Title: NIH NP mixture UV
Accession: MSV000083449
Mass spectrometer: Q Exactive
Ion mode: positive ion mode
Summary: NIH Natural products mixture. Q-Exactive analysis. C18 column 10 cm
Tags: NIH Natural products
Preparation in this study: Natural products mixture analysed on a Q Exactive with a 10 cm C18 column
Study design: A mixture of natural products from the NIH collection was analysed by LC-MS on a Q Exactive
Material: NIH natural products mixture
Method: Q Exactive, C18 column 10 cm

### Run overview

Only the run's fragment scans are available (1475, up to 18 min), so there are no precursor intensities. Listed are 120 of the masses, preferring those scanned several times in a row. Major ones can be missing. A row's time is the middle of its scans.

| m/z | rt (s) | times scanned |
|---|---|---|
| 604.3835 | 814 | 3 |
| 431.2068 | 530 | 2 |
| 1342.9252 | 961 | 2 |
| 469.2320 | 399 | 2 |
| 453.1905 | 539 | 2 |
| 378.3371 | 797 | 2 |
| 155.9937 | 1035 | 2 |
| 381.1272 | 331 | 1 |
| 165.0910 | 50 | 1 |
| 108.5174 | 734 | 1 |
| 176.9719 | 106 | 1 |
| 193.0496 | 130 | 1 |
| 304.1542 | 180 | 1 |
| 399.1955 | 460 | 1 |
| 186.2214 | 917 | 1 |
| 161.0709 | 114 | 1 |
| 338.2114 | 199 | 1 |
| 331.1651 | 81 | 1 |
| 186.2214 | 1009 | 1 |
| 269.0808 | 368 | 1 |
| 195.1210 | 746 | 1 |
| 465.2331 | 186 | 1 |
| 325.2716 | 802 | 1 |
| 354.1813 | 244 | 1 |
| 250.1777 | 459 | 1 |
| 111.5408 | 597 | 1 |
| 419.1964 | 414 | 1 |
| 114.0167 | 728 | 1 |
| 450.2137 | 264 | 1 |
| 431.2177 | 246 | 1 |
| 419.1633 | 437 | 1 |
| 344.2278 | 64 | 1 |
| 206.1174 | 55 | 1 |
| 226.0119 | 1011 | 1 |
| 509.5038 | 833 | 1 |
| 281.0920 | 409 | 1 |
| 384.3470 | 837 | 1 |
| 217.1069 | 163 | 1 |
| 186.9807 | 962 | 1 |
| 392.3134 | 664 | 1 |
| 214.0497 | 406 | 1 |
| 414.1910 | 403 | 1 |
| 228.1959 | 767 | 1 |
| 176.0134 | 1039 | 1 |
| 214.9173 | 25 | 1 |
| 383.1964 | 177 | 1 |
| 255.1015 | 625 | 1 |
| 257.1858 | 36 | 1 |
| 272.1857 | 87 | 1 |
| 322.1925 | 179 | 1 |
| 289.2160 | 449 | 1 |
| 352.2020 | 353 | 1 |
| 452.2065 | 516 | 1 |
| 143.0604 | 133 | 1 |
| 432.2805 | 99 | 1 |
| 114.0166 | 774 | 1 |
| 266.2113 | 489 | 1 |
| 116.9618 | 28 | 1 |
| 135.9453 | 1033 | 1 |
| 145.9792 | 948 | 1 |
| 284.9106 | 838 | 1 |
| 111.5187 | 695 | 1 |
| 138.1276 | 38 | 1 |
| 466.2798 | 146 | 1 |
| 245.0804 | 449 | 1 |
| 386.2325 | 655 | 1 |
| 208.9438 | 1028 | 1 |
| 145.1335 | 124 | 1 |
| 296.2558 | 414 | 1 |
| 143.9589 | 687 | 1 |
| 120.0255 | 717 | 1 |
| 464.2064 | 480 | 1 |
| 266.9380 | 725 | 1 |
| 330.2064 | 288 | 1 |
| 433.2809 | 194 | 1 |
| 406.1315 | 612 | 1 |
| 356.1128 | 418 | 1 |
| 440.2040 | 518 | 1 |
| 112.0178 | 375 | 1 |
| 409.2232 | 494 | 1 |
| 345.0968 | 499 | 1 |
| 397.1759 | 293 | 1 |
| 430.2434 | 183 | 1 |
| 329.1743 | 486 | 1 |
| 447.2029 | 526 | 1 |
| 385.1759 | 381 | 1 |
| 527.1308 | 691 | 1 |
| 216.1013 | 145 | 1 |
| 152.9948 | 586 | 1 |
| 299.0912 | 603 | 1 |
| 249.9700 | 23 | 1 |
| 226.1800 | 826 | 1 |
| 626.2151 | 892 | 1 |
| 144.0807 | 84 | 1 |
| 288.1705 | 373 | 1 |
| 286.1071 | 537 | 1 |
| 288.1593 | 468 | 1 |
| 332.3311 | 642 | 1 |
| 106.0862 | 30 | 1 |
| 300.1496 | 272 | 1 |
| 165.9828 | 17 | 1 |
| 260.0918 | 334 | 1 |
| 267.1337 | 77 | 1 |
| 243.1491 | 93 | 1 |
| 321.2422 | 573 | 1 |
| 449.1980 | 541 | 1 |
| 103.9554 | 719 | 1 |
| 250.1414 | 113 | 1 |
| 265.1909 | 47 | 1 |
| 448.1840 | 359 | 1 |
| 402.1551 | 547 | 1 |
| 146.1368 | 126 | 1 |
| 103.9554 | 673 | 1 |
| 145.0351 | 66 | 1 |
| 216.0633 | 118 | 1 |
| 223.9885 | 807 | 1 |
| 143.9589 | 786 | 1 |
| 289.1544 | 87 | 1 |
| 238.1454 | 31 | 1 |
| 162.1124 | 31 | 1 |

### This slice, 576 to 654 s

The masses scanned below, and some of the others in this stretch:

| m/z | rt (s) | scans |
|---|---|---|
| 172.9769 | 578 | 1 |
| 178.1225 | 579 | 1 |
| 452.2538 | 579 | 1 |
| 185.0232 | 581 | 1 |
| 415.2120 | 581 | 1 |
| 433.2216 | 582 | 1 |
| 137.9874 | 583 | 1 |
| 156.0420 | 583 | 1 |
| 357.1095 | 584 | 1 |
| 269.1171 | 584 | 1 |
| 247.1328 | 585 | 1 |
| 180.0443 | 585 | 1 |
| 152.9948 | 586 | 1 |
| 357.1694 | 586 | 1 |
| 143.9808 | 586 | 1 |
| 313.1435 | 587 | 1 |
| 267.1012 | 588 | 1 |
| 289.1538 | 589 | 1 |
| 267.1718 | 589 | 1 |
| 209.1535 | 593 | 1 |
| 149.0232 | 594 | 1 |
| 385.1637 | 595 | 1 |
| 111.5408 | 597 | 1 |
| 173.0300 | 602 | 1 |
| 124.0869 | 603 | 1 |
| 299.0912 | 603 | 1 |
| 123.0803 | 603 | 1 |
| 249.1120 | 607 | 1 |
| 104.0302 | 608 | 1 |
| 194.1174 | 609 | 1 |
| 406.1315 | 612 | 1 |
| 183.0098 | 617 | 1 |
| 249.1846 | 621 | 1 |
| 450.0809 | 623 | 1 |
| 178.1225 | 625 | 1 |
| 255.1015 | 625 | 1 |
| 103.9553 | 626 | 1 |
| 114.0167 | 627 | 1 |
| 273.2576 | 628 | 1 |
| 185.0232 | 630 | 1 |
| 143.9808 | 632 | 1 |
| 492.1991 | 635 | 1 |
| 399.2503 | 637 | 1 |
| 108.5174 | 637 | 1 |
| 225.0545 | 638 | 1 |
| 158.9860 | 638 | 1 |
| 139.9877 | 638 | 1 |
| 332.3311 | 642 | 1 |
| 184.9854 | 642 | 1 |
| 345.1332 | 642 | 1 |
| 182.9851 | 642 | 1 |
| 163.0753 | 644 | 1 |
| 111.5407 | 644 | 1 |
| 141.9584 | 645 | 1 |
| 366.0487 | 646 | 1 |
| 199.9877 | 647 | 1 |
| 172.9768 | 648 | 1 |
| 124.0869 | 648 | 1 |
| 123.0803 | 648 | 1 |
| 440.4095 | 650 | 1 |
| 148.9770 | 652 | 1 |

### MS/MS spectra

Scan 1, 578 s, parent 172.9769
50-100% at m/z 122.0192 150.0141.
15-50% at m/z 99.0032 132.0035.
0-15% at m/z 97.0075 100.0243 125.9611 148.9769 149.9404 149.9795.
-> Reads as inorganic or metal-containing ion. Confidence 0.80.

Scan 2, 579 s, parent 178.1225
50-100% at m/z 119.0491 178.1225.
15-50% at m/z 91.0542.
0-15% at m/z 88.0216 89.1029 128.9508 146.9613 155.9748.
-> Ion formula C11H16NO+; adduct and structure open. Confidence 1.00.
Fragment ions: 91.0542 C7H7+; 119.0491 C8H7O+; 178.1225 precursor

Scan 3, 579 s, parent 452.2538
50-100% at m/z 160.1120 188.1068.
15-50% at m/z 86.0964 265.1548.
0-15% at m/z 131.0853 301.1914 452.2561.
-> C26H34N3O4+; most likely C26H33N3O4 as [M+H]+. No structure assigned. Confidence 0.98.
Fragment ions: 86.0964 C5H12N+; 160.1120 C11H14N+; 188.1068 C12H14NO+; 265.1548 C14H21N2O3+; 301.1914 C18H25N2O2+; 452.2561 precursor

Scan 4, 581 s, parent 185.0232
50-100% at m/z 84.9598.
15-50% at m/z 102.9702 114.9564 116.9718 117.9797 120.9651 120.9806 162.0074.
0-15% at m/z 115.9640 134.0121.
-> Reads as inorganic or metal-containing ion. Confidence 0.80.

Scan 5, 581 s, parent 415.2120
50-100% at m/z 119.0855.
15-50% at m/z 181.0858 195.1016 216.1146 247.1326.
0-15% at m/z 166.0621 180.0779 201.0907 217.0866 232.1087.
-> C24H32O7, seen as [M+H-H2O]+. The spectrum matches 3,4-dimethyl-2,5-bis(3,4,5-trimethoxyphenyl)oxolane, COc1cc(C2OC(c3cc(OC)c(OC)c(OC)c3)C(C)C2C)cc(OC)c1OC (MSI level 2). Compound class: Lignans, neolignans and related compounds > Furanoid lignans.
Fragment ions: 119.0855 C9H11+; 166.0621 C9H10O3+•; 181.0858 C10H13O3+; 195.1016 C11H15O3+; 216.1146 C14H16O2+•; 217.0866 C13H13O3+; 232.1087 C14H16O3+•; 247.1326 C15H19O3+

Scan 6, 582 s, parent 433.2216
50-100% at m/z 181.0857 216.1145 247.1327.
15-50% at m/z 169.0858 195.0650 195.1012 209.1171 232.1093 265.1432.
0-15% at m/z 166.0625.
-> Appears at about the same time as scan 5, and the two masses fit one molecule, C24H32O7, as [M+H-H2O]+ there and [M+H]+ here. [M+H]+ of 3,4-dimethyl-2,5-bis(3,4,5-trimethoxyphenyl)oxolane (C24H32O7); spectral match. COc1cc(C2OC(c3cc(OC)c(OC)c(OC)c3)C(C)C2C)cc(OC)c1OC. Compound class: Lignans, neolignans and related compounds / Furanoid lignans.
Fragment ions: 166.0625 C9H10O3+•; 169.0858 C9H13O3+ (piece *c1cc(OC)c(OC)c(OC)c1); 181.0857 C10H13O3+; 195.0650 C10H11O4+; 195.1012 C11H15O3+; 209.1171 C12H17O3+; 216.1145 C14H16O2+•; 232.1093 C14H16O3+•; 247.1327 C15H19O3+; 265.1432 C15H21O4+ (piece *C1OC(c2cc(OC)c(OC)c(OC)c2)C(C)C1C)

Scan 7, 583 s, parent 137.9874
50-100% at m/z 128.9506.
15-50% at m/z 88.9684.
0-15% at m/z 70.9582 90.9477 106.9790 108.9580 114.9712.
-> Reads as inorganic or metal-containing ion. Confidence 0.80.

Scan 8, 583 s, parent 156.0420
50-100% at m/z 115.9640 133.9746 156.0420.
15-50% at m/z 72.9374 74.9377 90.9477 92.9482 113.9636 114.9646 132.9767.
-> Reads as inorganic or metal-containing ion. Confidence 0.80.

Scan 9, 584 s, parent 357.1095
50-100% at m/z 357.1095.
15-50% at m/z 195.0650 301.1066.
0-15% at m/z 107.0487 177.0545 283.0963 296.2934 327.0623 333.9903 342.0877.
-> Formula candidates: C18H22KO5+ 0.24.

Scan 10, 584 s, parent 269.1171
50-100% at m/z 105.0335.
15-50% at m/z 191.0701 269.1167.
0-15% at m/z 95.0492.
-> Ion formula C17H17O3+; adduct and structure open. Confidence 1.00.
Fragment ions: 95.0492 C6H7O+; 105.0335 C7H5O+; 191.0701 C11H11O3+; 269.1167 precursor

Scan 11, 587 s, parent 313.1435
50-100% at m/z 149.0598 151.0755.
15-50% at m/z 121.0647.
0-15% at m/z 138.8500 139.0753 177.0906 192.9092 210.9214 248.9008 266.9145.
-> Ion formula C19H21O4+; adduct and structure open. Confidence 0.99.
Fragment ions: 121.0647 C8H9O+; 139.0753 C8H11O2+; 149.0598 C9H9O2+; 151.0755 C9H11O2+; 177.0906 C11H13O2+

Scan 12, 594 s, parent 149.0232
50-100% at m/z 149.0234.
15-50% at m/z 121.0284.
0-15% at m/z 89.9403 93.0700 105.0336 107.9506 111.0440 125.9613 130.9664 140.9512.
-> Ion formula C8H5O3+; adduct and structure open. Confidence 0.90.
Fragment ions: 105.0336 C7H5O+; 121.0284 C7H5O2+; 149.0234 precursor

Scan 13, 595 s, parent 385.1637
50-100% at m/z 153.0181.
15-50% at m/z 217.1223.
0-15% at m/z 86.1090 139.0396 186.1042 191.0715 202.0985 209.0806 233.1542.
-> Level 3: C22H24O6 | [M+H]+ | 2-[3,4-dimethoxy-2-(3-methylbut-2-enyl)phenyl]-5,7-dihydroxy-2,3-dihydrochromen-4-one or isomer | COc1ccc(C2CC(=O)c3c(O)cc(O)cc3O2)c(CC=C(C)C)c1OC.
Fragment ions: 139.0396 C7H7O3+; 153.0181 C7H5O4+; 202.0985 C13H14O2+•; 209.0806 C11H13O4+; 217.1223 C14H17O2+; 233.1542 C15H21O2+

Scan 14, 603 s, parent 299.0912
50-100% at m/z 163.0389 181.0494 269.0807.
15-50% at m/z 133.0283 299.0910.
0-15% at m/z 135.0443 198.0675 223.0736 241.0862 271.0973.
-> Ion formula C17H15O5+; adduct and structure open. Confidence 0.97.
Fragment ions: 133.0283 C8H5O2+; 135.0443 C8H7O2+; 163.0389 C9H7O3+; 181.0494 C9H9O4+; 241.0862 C15H13O3+; 269.0807 C16H13O4+; 271.0973 C16H15O4+; 299.0910 precursor

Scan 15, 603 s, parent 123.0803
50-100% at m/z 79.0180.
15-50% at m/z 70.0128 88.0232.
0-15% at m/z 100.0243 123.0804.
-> C8H11O+; most likely C8H10O as [M+H]+. No structure assigned. Confidence 0.91.
Candidates for C8H10O [M+H]+, with the chance of each: 4-Methylbenzyl alcohol, Cc1ccc(CO)cc1: 0.26; not listed: 0.74
Fragment ions: 79.0180 C5H3O+; 123.0804 precursor

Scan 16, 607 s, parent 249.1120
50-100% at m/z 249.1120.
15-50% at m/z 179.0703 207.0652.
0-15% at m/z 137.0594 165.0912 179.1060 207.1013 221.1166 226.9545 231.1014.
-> Ion formula C14H17O4+; adduct and structure open. Confidence 0.99.
Fragment ions: 137.0594 C8H9O2+; 165.0912 C10H13O2+; 179.0703 C10H11O3+; 179.1060 C11H15O2+; 207.0652 C11H11O4+; 207.1013 C12H15O3+; 221.1166 C13H17O3+; 231.1014 C14H15O3+; 249.1120 precursor

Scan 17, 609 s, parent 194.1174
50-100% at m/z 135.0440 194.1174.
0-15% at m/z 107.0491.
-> Ion formula C11H16NO2+; adduct and structure open. Confidence 0.99.
Fragment ions: 107.0491 C7H7O+; 135.0440 C8H7O2+; 194.1174 precursor

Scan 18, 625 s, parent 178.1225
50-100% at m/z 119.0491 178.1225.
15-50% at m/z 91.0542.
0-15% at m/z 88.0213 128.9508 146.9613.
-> Ion formula C11H16NO+; adduct and structure open. Confidence 1.00.
Fragment ions: 91.0542 C7H7+; 119.0491 C8H7O+; 178.1225 precursor

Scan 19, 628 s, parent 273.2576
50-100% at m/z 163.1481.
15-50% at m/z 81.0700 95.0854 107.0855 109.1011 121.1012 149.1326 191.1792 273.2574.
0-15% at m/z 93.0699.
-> Ion formula C20H33+; adduct and structure open. Confidence 1.00.
Fragment ions: 81.0700 C6H9+; 93.0699 C7H9+; 95.0854 C7H11+; 107.0855 C8H11+; 109.1011 C8H13+; 121.1012 C9H13+; 149.1326 C11H17+; 163.1481 C12H19+; 191.1792 C14H23+; 273.2574 precursor

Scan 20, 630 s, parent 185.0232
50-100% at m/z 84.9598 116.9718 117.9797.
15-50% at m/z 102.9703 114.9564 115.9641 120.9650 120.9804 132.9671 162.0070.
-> Reads as inorganic or metal-containing ion. Confidence 0.80.

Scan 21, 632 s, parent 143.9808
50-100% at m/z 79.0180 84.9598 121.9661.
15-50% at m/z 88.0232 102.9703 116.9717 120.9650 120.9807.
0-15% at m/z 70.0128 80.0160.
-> Reads as inorganic or metal-containing ion. Confidence 0.80.

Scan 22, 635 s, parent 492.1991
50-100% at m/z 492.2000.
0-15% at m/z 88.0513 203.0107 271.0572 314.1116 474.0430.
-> C26H31NNaO7+; most likely C26H31NO7 as [M+Na]+. No structure assigned. Confidence 0.72.
Fragment ions: 271.0572 C13H12NaO5+; 314.1116 C16H19NaO5+•; 492.2000 precursor

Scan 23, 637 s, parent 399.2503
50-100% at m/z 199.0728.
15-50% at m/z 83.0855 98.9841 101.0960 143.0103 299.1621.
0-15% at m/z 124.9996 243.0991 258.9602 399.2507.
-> Putatively Tri(butoxyethyl)phosphate (C18H39O7P, [M+H]+): CCCCOCCOP(=O)(OCCOCCCC)OCCOCCCC.
Fragment ions: 83.0855 C6H11+; 98.9841 H4O4P+; 101.0960 C6H13O+; 124.9996 C2H6O4P+; 143.0103 C2H8O5P+; 199.0728 C6H16O5P+; 243.0991 C8H20O6P+; 299.1621 C12H28O6P+; 399.2507 precursor

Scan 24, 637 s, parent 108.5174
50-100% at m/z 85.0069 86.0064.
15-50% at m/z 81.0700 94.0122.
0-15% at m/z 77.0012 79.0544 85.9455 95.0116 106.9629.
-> Not annotated.

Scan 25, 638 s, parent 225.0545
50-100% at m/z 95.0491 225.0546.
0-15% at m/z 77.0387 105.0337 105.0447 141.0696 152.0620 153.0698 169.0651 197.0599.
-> Ion formula C14H9O3+; adduct and structure open.

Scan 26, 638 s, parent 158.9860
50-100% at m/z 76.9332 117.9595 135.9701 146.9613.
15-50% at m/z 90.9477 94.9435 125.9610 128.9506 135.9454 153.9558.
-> Reads as inorganic or metal-containing ion. Confidence 0.80.

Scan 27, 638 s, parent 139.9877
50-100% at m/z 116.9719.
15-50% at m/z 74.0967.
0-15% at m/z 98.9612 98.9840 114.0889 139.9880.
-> Reads as inorganic or metal-containing ion. Confidence 0.80.

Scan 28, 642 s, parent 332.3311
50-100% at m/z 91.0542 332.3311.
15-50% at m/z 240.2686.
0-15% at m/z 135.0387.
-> Tentatively Benzyl-dimethyl-tetradecylammonium, CCCCCCCCCCCCCC[N+](C)(C)Cc1ccccc1 or a related isomer (C23H42N, [M]+). Confidence 0.58.
Fragment ions: 91.0542 C7H7+; 240.2686 C16H34N+; 332.3311 precursor

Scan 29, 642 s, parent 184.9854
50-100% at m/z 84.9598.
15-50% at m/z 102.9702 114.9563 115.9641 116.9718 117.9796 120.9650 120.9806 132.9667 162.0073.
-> Reads as inorganic or metal-containing ion. Confidence 0.80.

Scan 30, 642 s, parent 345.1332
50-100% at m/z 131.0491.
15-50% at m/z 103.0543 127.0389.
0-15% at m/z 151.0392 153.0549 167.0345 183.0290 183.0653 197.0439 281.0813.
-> C19H20O6, [M+H]+: COCOc1cc(O)c(C(=O)C=Cc2ccccc2)c(OCOC)c1 or an isomer (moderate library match).
Fragment ions: 103.0543 C8H7+; 131.0491 C9H7O+; 151.0392 C8H7O3+; 153.0549 C8H9O3+; 167.0345 C8H7O4+; 183.0290 C8H7O5+; 197.0439 C9H9O5+

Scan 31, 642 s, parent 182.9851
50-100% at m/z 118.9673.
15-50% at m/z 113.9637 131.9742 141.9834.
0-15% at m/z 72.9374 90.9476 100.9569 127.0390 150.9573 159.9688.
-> Reads as inorganic or metal-containing ion. Confidence 0.80.

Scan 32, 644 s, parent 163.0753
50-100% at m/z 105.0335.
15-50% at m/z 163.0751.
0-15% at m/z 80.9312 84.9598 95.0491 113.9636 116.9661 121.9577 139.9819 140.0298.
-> Ion formula C10H11O2+; adduct and structure open. Confidence 0.94.
Candidates, with the chance of each: 3-hydroxypropyl benzoate, O=C(OCCCO)c1ccccc1 as [M+H-H2O]+: 0.05; Benzoylacetone, CC(=O)CC(=O)c1ccccc1 as [M+H]+: 0.05; Allyl benzoate, C=CCOC(=O)c1ccccc1 as [M+H]+: 0.04; not listed: 0.86
Fragment ions: 105.0335 C7H5O+; 163.0751 precursor

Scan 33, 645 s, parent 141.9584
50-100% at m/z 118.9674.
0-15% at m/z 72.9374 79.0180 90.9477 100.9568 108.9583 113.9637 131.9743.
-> Probably not a sample metabolite as such: chromium adduct ion, CrC2H4NO3+. Confidence 0.67.

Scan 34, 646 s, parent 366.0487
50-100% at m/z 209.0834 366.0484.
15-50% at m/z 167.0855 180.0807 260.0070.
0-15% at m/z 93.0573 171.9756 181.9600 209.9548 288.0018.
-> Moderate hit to N-(4-bromophenyl)-2,2-diphenylacetamide, O=C(Nc1ccc(Br)cc1)C(c1ccccc1)c1ccccc1; C20H16BrNO as [M+H]+. The formula is firmer than the structure. Class: Benzenoids / Benzene and substituted derivatives.
Fragment ions: 167.0855 C13H11+; 180.0807 C13H10N+; 181.9600 C7H5BrN+; 209.0834 C14H11NO+•; 209.9548 C8H5BrNO+; 260.0070 C13H11BrN+; 366.0484 precursor

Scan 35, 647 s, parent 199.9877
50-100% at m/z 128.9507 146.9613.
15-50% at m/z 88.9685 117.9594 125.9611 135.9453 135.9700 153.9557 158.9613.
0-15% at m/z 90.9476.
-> Reads as inorganic or metal-containing ion. Confidence 0.80.

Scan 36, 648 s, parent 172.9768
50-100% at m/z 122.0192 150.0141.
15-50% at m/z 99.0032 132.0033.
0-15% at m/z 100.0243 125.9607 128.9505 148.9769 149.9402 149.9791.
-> Reads as inorganic or metal-containing ion. Confidence 0.80.

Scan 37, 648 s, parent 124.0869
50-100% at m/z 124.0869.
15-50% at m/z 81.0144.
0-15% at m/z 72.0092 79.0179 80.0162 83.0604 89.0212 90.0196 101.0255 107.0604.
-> Tentative composition C6H10N3+.

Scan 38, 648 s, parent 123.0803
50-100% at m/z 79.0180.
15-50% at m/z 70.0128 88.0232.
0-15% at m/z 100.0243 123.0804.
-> C8H11O+; most likely C8H10O as [M+H]+. No structure assigned. Confidence 0.91.
Candidates for C8H10O [M+H]+, with the chance of each: 4-Methylbenzyl alcohol, Cc1ccc(CO)cc1: 0.26; not listed: 0.74
Fragment ions: 79.0180 C5H3O+; 123.0804 precursor

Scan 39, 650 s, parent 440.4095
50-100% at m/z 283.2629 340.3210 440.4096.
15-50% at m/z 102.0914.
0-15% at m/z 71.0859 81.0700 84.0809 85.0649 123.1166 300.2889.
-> C27H54NO3+; most likely C27H53NO3 as [M+H]+. No structure assigned. Confidence 0.97.
Candidates for C27H53NO3 [M+H]+, with the chance of each: CCCCCCCCCCCCCCCC(=O)OCCN1C(C)(C)CC(O)CC1(C)C (in silico): 0.20; not listed: 0.80
Fragment ions: 71.0859 C5H11+; 81.0700 C6H9+; 84.0809 C5H10N+; 85.0649 C5H9O+; 102.0914 C5H12NO+; 123.1166 C9H15+; 283.2629 C18H35O2+; 300.2889 C18H38NO2+; 340.3210 C21H42NO2+; 440.4096 precursor

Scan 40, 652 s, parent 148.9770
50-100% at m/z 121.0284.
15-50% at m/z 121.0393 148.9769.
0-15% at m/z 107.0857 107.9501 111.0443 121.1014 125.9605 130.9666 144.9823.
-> Precursor loses H2O to 130.9666.

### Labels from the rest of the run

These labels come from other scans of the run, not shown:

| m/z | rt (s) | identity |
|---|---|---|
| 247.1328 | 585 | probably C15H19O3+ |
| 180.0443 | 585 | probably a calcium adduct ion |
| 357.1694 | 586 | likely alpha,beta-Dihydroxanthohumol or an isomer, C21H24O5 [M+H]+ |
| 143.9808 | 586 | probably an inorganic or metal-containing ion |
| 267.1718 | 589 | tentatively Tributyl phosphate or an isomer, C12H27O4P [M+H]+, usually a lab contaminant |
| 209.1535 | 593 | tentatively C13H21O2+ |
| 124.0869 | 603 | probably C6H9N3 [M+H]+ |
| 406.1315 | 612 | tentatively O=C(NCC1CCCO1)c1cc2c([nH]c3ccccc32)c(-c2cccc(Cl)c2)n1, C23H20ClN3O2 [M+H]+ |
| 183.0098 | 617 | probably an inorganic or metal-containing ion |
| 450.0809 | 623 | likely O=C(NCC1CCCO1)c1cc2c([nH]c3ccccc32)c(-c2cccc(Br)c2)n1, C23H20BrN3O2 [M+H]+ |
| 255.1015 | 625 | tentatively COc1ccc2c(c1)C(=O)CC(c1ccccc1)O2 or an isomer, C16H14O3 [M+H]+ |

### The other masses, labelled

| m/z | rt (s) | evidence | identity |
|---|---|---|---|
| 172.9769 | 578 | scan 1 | probably an inorganic or metal-containing ion |
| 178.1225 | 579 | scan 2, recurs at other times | C11H16NO+ (perhaps background, or a peak's tail) |
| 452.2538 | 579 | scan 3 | probably C26H33N3O4 [M+H]+ |
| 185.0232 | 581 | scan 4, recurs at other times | probably an inorganic or metal-containing ion (perhaps background, or a peak's tail) |
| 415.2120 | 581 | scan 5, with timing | probably [M+H-H2O]+ of the molecule that gives 433.2216 (C24H32O7) |
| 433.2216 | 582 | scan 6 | putatively 3,4-dimethyl-2,5-bis(3,4,5-trimethoxyphenyl)oxolane, C24H32O7 [M+H]+ |
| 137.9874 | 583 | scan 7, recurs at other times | probably an inorganic or metal-containing ion (perhaps background, or a peak's tail) |
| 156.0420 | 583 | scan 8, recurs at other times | probably an inorganic or metal-containing ion (perhaps background, or a peak's tail) |
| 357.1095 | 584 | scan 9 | unknown |
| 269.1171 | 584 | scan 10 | C17H17O3+ |
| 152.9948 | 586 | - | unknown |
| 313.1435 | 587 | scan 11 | C19H21O4+ |
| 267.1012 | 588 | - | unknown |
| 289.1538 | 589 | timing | probably [M+Na]+ of the molecule that gives 267.1718 (tentatively Tributyl phosphate or an isomer), usually a lab contaminant |
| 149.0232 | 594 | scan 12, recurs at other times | C8H5O3+ (perhaps background, or a peak's tail) |
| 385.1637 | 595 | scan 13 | tentatively 2-[3,4-dimethoxy-2-(3-methylbut-2-enyl)phenyl]-5,7-dihydroxy-2,3-dihydrochromen-4-one or an isomer, C22H24O6 [M+H]+ |
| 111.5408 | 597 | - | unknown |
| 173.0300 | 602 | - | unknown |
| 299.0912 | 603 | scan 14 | C17H15O5+ |
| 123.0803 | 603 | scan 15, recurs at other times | probably C8H10O [M+H]+ (perhaps background, or a peak's tail) |
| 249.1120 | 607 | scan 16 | C14H17O4+ |
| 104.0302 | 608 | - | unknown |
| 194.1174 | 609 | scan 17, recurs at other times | C11H16NO2+ (perhaps background, or a peak's tail) |
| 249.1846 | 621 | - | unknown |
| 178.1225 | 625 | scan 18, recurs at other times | C11H16NO+ (perhaps background, or a peak's tail) |
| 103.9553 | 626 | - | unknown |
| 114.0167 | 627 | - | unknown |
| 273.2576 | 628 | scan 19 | C20H33+ |
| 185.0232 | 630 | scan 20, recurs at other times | probably an inorganic or metal-containing ion (perhaps background, or a peak's tail) |
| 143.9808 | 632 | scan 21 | probably an inorganic or metal-containing ion |
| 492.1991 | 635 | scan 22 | probably C26H31NO7 [M+Na]+ |
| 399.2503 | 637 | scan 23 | putatively Tri(butoxyethyl)phosphate, C18H39O7P [M+H]+, usually a lab contaminant |
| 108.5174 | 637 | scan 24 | unknown |
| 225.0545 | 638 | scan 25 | probably C14H9O3+ |
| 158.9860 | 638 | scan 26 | probably an inorganic or metal-containing ion |
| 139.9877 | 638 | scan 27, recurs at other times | probably an inorganic or metal-containing ion (perhaps background, or a peak's tail) |
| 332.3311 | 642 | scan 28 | tentatively Benzyl-dimethyl-tetradecylammonium or an isomer, C23H42N [M]+, usually a lab contaminant |
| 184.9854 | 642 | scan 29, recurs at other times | probably an inorganic or metal-containing ion (perhaps background, or a peak's tail) |
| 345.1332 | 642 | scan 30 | tentatively COCOc1cc(O)c(C(=O)C=Cc2ccccc2)c(OCOC)c1 or an isomer, C19H20O6 [M+H]+ |
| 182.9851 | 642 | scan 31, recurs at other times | probably an inorganic or metal-containing ion (perhaps background, or a peak's tail) |
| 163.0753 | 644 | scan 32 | C10H11O2+ |
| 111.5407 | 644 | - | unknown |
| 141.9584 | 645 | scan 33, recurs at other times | probably a chromium adduct ion (perhaps background, or a peak's tail) |
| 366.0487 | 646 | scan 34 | tentatively N-(4-bromophenyl)-2,2-diphenylacetamide or an isomer, C20H16BrNO [M+H]+ |
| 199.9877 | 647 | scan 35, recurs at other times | probably an inorganic or metal-containing ion (perhaps background, or a peak's tail) |
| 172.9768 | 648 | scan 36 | probably an inorganic or metal-containing ion |
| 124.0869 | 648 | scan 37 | tentatively C6H10N3+ |
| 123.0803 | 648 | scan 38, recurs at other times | probably C8H10O [M+H]+ (perhaps background, or a peak's tail) |
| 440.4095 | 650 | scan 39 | probably C27H53NO3 [M+H]+ |
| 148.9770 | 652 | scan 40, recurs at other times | unknown (perhaps background, or a peak's tail) |

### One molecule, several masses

- At 582 s, 2 masses probably come from one molecule, putatively 3,4-dimethyl-2,5-bis(3,4,5-trimethoxyphenyl)oxolane (C24H32O7): 433.2216 [M+H]+ and 415.2120 [M+H-H2O]+.
- At 589 s, 2 masses probably come from one molecule, tentatively Tributyl phosphate or an isomer (C12H27O4P), usually a lab contaminant: 267.1718 [M+H]+ and 289.1538 [M+Na]+.